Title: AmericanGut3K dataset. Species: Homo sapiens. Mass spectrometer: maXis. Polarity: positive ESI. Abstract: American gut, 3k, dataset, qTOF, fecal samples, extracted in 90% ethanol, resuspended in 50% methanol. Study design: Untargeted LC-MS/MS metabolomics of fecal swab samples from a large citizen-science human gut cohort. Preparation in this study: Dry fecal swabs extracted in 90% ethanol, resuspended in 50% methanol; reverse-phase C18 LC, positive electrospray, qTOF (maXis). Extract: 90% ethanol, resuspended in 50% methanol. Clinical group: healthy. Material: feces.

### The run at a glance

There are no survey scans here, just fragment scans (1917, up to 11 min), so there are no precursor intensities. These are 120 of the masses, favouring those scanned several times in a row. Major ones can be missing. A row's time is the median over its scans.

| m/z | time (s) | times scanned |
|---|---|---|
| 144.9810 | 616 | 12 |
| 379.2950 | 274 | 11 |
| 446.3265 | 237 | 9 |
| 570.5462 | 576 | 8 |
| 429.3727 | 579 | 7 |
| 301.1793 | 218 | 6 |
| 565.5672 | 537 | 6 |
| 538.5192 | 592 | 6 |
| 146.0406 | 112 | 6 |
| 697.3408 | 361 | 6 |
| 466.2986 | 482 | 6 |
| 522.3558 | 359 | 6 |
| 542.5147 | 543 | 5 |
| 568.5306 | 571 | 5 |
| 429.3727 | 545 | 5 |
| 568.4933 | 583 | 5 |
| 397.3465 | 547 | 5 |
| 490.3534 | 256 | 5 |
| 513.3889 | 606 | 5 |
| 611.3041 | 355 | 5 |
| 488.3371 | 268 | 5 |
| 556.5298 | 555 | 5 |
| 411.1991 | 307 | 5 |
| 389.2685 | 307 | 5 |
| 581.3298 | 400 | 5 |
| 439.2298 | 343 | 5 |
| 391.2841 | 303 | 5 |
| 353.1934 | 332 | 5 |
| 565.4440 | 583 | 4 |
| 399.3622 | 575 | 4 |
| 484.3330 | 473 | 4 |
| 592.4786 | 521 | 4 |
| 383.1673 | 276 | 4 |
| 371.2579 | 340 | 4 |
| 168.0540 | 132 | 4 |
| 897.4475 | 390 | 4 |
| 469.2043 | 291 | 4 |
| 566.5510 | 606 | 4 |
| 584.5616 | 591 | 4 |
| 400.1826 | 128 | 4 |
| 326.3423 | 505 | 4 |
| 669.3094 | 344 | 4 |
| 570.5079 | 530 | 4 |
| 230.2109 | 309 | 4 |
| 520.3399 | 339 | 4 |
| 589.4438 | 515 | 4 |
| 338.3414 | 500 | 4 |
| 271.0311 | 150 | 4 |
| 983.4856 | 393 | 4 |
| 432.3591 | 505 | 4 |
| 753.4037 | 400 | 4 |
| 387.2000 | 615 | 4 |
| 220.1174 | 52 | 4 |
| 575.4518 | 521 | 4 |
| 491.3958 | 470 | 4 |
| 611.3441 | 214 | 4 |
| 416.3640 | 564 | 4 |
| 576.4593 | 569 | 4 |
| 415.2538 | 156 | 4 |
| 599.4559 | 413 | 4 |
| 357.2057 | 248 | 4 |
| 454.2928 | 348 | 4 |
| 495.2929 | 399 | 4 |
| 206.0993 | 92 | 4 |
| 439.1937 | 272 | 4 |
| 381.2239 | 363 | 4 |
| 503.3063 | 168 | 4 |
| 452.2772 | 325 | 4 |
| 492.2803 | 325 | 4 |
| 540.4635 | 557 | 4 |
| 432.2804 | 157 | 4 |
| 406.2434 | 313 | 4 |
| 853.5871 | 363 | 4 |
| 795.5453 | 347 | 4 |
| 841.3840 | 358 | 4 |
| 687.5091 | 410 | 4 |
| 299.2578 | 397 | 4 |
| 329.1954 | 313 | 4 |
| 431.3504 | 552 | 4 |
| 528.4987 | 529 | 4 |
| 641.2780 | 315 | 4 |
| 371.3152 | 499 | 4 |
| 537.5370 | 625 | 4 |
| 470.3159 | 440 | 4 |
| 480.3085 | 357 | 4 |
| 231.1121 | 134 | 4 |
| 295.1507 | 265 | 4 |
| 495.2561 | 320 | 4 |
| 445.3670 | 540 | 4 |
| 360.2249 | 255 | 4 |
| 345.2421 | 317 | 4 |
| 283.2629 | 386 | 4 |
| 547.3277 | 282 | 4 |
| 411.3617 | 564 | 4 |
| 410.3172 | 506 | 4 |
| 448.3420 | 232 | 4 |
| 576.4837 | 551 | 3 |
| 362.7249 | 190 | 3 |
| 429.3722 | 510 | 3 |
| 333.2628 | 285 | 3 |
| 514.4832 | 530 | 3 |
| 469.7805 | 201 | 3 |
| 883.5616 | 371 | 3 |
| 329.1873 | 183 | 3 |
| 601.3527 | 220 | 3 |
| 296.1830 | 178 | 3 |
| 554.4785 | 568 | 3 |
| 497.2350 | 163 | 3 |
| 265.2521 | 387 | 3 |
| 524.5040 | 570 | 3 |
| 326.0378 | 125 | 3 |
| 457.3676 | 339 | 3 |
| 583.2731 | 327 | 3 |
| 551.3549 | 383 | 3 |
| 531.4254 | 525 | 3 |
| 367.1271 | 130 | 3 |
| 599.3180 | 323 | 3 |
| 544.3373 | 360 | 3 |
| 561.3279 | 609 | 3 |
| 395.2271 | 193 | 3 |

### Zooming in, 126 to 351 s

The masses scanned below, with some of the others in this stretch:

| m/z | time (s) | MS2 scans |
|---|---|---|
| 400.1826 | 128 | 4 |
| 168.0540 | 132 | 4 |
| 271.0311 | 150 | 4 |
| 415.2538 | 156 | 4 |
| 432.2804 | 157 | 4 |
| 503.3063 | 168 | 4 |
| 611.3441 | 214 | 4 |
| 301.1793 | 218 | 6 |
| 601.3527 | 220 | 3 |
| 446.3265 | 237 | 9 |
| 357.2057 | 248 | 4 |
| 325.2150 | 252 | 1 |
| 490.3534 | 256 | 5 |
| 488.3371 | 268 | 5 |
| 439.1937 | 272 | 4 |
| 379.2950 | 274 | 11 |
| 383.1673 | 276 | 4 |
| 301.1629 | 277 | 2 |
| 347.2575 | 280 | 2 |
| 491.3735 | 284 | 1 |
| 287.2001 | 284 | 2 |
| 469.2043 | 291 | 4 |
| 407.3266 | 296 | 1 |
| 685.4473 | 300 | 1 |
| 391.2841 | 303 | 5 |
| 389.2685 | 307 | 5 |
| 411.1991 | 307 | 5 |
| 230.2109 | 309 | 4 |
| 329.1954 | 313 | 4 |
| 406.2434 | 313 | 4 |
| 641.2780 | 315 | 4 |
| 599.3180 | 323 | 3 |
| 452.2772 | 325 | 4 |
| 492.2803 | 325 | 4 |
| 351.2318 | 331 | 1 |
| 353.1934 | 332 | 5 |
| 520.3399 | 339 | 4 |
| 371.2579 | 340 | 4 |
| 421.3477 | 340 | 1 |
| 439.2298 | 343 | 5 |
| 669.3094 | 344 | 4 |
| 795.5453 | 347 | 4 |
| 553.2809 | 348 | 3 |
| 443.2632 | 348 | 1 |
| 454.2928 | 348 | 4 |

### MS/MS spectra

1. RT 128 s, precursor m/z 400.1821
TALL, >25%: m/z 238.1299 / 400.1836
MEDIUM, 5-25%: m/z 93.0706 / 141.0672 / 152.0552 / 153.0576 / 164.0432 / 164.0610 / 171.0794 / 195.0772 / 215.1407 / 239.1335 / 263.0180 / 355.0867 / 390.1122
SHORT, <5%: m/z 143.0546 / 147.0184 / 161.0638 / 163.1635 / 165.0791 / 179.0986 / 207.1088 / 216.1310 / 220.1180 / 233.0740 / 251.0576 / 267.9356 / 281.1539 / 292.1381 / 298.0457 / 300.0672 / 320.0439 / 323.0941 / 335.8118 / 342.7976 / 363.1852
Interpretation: Tentative composition C19H27N3NaO5+. Another ion of the same compound would help confirm this.
Annotated peaks:
- 152.0552 = C4H10NO5+
- 164.0610 = C13H8+•
- 171.0794 = C12H11O+
- 195.0772 = C12H12NaO+
- 207.1088 = C9H16N2NaO2+
- 216.1310 = C7H19N3NaO3+
- 238.1299 = C13H17N3Na+
- 400.1836 = C19H27N3NaO5+ precursor

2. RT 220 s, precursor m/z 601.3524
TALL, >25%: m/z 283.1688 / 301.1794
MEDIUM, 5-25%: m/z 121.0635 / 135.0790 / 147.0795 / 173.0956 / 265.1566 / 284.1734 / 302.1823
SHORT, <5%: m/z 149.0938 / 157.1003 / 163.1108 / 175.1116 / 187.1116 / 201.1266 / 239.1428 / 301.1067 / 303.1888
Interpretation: Ion formula C38H49O6+; adduct and structure open.
Annotated peaks:
- 121.0635 = C8H9O+
- 135.0790 = C9H11O+
- 147.0795 = C10H11O+
- 173.0956 = C12H13O+
- 265.1566 = C19H21O+
- 283.1688 = C19H23O2+
- 301.1794 = C19H25O3+

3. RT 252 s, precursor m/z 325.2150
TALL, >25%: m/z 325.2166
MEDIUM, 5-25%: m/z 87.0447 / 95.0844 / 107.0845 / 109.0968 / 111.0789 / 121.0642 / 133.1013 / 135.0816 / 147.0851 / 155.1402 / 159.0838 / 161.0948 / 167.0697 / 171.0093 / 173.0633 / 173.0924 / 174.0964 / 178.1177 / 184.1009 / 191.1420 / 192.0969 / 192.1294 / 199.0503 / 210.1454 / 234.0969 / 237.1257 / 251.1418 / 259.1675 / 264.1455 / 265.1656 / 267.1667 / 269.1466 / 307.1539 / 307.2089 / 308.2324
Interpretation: Low-mass fragments fit 121.0642 C8H9O+, 107.0845 C8H11+, 95.0844 C7H11+. Formula: undetermined. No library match.

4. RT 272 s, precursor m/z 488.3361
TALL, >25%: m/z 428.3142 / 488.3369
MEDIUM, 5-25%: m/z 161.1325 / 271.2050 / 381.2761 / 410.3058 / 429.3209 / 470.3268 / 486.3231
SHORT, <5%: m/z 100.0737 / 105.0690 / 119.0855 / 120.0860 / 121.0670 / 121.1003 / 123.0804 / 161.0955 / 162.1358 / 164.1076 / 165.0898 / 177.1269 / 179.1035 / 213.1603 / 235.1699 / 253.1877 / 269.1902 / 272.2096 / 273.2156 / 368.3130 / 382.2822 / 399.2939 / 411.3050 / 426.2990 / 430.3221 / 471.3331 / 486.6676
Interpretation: Likely formula C29H45NO5 ([M+H]+, ion C29H46NO5+).
Annotated peaks:
- 121.1003 = C9H13+
- 161.0955 = C11H13O+
- 161.1325 = C12H17+
- 165.0898 = C10H13O2+
- 271.2050 = C19H27O+
- 381.2761 = C26H37O2+
- 428.3142 = C27H42NO3+
- 429.3209 = C27H43NO3+•
- 488.3369 = C29H46NO5+ precursor

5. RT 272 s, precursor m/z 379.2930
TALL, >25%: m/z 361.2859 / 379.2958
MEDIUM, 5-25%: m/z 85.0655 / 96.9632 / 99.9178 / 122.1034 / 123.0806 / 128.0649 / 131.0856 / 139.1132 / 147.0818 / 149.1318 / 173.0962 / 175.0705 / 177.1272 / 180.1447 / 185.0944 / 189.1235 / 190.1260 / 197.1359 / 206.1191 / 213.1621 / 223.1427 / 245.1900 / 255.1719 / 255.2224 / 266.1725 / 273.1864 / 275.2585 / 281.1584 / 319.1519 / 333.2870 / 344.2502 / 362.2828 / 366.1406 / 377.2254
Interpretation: Low-mass fragments fit 149.1318 C11H17+, 131.0856 C10H11+. Formula: undetermined. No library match.

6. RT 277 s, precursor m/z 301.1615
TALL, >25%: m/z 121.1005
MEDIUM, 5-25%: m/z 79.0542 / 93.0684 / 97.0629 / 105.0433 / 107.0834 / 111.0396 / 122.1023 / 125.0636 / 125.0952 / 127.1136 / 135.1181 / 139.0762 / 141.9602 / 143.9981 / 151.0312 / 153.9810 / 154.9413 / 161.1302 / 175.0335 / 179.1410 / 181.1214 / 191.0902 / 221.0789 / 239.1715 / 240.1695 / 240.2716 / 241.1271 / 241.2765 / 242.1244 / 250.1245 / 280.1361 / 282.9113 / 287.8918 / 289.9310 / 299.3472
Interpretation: Low-mass fragments fit 121.1005 C9H13+, 79.0542 C6H7+. Formula: undetermined. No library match.

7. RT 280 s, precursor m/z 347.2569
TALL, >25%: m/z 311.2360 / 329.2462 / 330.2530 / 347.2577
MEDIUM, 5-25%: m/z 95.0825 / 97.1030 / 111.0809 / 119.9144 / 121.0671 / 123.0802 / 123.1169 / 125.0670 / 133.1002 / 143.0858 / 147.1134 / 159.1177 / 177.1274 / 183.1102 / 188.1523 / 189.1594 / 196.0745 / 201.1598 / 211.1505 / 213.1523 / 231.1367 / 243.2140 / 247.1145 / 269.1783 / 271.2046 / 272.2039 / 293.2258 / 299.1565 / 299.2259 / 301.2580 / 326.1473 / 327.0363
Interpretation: Ion formula C22H35O3+; adduct and structure open.
Annotated peaks:
- 123.0802 = C8H11O+
- 123.1169 = C9H15+
- 133.1002 = C10H13+
- 231.1367 = C15H19O2+
- 271.2046 = C19H27O+
- 293.2258 = C22H29+
- 311.2360 = C22H31O+
- 329.2462 = C22H33O2+
- 330.2530 = C22H34O2+•
- 347.2577 = C22H35O3+ precursor
Structure candidates for C22H34O3 [M+H]+, most likely first:
- CC(=O)C1CC(C)C2C3CC4OC45CCC(O)CC5(C)C3CCC12C: 0.15
- CC(=O)C1(O)C(C)CC2C3CC=C4CC(O)CCC4(C)C3CCC21C: 0.07
- 3Beta-Hydroxy-23,24-Bisnorchol-5-Enic Acid, CC(C(=O)O)C1CCC2C3CC=C4CC(O)CCC4(C)C3CCC12C: 0.03
- none of these: 0.75

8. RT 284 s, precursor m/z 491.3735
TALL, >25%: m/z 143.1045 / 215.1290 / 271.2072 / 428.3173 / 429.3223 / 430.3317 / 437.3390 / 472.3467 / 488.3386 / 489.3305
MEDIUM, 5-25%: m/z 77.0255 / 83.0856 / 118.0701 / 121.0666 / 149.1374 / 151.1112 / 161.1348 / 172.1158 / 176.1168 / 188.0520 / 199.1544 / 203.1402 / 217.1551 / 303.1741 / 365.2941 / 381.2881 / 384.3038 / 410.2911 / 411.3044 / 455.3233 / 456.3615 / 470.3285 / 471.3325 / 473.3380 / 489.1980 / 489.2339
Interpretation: Mass differences fit 3 H2O to 437.3390. Low-mass fragments fit 151.1112 C10H15O+, 83.0856 C6H11+. Formula: undetermined. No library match.

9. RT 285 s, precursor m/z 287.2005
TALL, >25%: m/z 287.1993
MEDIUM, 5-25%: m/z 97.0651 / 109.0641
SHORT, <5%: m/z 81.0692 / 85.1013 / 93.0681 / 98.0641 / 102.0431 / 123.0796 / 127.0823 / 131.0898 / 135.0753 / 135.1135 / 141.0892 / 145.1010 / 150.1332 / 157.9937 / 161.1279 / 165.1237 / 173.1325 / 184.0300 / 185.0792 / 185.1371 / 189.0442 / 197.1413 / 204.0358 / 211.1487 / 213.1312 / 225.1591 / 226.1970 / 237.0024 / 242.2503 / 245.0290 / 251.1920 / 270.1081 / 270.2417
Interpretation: Ion formula C19H27O2+; adduct and structure open. Class: Steroids and steroid derivatives.
Annotated peaks:
- 81.0692 = C6H9+
- 85.1013 = C6H13+
- 97.0651 = C6H9O+
- 109.0641 = C7H9O+
- 123.0796 = C8H11O+
- 141.0892 = C8H13O2+
- 145.1010 = C11H13+
- 287.1993 = C19H27O2+ precursor
Structure candidates, most likely first:
- 4-Androstene-3,17-dione, CC12CCC3C(CCC4=CC(=O)CCC43C)C1CCC2=O as [M+H]+: 0.25
- CC12CCC3C(CCC4=CC(=O)CCC43C)C1=CCC2O as [M+H]+: 0.08
- C#CC(O)C1(C)CCC2C(CCC3=CC(=O)CCC32C)C1 as [M+H]+: 0.07
- 11beta,17beta-dihydroxyandrost-4-ene-3-one, CC12CCC(=O)C=C1CCC1C2C(O)CC2(C)C(O)CCC12 as [M+H-H2O]+: 0.06
- CC1C(=O)CCC2C1CC1C2CCC2=CC(=O)CCC21C as [M+H]+: 0.06
- none of these: 0.48

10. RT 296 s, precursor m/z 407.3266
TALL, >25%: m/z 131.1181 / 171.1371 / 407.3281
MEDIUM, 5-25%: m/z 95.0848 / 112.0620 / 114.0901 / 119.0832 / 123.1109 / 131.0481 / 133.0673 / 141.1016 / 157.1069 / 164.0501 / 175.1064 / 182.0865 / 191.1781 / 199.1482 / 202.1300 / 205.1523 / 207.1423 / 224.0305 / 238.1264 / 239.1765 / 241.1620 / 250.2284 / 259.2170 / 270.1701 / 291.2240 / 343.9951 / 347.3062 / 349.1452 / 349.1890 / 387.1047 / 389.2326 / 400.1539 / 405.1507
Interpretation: Tentative composition C24H43N2O3+.
Annotated peaks:
- 95.0848 = C7H11+
- 114.0901 = C6H12NO+
- 131.0481 = C9H7O+
- 141.1016 = C7H13N2O+
- 171.1371 = C10H19O2+
- 175.1064 = C7H15N2O3+
- 191.1781 = C14H23+
- 407.3281 = C24H43N2O3+ precursor

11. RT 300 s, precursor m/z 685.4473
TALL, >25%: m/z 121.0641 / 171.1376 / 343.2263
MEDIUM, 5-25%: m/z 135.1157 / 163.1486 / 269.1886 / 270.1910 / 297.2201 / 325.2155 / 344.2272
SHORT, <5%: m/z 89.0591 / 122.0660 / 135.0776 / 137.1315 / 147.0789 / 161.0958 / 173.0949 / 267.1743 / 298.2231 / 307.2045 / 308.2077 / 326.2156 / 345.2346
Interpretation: Ion formula C44H61O6+; adduct and structure open.
Annotated peaks:
- 121.0641 = C8H9O+
- 135.1157 = C10H15+
- 161.0958 = C11H13O+
- 171.1376 = C10H19O2+
- 173.0949 = C12H13O+
- 269.1886 = C19H25O+
- 297.2201 = C21H29O+
- 325.2155 = C22H29O2+
- 343.2263 = C22H31O3+

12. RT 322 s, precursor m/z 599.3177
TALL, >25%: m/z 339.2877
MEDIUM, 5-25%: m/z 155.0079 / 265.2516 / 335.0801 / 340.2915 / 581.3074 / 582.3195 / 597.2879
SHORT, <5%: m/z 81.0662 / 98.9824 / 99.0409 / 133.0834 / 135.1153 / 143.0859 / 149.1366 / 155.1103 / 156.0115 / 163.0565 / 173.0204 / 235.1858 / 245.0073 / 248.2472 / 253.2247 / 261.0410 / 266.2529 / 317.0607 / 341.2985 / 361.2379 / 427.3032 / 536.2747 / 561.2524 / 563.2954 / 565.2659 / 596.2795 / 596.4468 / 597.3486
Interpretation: Tentatively the lipid LPI 18:1 (C27H51O12P, [M+H]+). This scan alone may not settle the call.
Annotated peaks:
- 265.2516 = C18H33O+
- 339.2877 = C21H39O3+
- 581.3074 = C27H50O11P+

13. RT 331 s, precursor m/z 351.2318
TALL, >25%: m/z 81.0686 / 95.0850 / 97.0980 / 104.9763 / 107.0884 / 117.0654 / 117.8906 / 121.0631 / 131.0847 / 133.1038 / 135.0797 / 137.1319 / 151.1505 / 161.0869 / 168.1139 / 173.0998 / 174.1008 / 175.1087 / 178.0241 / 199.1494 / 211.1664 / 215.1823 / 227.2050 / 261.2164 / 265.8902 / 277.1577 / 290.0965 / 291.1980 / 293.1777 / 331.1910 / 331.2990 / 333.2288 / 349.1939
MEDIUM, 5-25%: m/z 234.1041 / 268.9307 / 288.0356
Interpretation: Low-mass fragments fit 174.1008 C10H12N3+, 137.1319 C10H17+, 135.0797 C9H11O+, 131.0847 C10H11+, 117.0654 C4H9N2O2+, 95.0850 C7H11+. Formula: undetermined. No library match.

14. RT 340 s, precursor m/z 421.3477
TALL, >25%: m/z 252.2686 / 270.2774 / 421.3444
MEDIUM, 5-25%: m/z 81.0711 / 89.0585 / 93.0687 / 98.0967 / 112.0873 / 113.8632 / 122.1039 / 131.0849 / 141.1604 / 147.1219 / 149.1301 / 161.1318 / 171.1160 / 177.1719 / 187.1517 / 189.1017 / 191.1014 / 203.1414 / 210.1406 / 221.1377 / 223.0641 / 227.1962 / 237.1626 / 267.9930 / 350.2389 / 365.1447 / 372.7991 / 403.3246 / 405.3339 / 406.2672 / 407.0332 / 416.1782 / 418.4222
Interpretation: Tentative composition C30H45O+. Possibly formed in the source. Much of the strong signal is not assigned to this ion.

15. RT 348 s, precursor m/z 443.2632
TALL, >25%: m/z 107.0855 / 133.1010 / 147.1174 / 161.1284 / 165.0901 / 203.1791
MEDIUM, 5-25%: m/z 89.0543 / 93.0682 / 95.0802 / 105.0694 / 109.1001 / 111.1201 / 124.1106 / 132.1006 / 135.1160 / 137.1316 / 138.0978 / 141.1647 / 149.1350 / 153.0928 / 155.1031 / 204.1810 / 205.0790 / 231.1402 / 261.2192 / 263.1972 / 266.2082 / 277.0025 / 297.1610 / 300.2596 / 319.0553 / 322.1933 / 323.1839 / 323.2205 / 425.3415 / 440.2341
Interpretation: Ion formula C23H39O8+; adduct and structure open.
Annotated peaks:
- 105.0694 = C8H9+
- 107.0855 = C8H11+
- 109.1001 = C8H13+
- 133.1010 = C10H13+
- 135.1160 = C10H15+
- 137.1316 = C10H17+
- 165.0901 = C10H13O2+
- 203.1791 = C15H23+
- 261.2192 = C18H29O+
- 323.1839 = C18H27O5+
- 323.2205 = C19H31O4+

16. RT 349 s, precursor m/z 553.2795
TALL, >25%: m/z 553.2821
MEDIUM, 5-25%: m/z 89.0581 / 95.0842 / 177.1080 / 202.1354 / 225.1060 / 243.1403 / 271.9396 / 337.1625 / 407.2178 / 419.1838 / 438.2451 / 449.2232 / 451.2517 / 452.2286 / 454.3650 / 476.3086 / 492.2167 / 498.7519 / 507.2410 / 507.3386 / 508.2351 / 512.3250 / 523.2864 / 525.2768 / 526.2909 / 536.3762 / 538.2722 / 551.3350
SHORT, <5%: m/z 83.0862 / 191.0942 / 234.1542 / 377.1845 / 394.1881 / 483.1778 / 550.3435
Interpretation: Mass differences fit C6H10O4 to 407.2178. Low-mass fragments fit 95.0842 C7H11+. Formula: undetermined. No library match.

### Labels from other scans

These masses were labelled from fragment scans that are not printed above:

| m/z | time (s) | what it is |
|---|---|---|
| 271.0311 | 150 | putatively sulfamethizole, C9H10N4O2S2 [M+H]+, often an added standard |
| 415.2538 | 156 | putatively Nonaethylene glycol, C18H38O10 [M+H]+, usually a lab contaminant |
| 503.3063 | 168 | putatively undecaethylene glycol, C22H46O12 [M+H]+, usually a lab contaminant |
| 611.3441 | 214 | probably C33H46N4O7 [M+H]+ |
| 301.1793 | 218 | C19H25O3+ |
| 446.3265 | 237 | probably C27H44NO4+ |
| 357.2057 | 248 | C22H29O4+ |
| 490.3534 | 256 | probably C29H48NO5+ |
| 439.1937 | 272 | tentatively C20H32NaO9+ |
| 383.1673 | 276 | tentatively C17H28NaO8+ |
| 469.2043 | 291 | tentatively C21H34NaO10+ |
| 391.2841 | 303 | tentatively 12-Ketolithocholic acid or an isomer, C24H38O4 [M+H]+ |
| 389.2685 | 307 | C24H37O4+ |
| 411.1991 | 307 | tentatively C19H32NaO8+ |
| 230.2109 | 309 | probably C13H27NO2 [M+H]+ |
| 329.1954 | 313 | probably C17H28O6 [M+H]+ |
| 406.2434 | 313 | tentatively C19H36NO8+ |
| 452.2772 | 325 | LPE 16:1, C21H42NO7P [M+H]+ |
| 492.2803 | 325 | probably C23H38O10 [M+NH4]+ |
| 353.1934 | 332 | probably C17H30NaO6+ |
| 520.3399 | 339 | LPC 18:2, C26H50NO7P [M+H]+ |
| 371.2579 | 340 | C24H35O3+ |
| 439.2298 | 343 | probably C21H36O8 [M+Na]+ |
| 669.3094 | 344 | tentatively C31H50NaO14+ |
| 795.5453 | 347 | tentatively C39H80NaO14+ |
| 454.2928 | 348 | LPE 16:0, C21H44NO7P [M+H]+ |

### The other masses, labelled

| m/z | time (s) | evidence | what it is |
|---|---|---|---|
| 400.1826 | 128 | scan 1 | tentatively C19H27N3NaO5+ |
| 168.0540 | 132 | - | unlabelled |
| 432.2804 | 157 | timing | probably [M+NH4]+ of the molecule that gives 415.2538 (putatively Nonaethylene glycol), usually a lab contaminant |
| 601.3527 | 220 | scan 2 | C38H49O6+ |
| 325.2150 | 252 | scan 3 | unlabelled |
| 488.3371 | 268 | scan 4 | probably C29H45NO5 [M+H]+ |
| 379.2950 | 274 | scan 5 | unlabelled |
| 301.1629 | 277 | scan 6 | unlabelled |
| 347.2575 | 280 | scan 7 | C22H35O3+ |
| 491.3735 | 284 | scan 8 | unlabelled |
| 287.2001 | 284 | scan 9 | C19H27O2+ |
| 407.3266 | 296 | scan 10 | tentatively C24H43N2O3+ |
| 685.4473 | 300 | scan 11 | C44H61O6+ |
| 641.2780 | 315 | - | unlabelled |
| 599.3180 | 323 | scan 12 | tentatively LPI 18:1, C27H51O12P [M+H]+ |
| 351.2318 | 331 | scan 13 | unlabelled |
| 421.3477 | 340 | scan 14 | tentatively C30H45O+ (the spectrum may be mixed) |
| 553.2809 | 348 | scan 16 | unlabelled |
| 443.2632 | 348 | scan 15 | C23H39O8+ |

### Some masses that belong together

- At 156 s, 2 masses probably come from one molecule, putatively Nonaethylene glycol (C18H38O10), usually a lab contaminant: 415.2538 [M+H]+ and 432.2804 [M+NH4]+.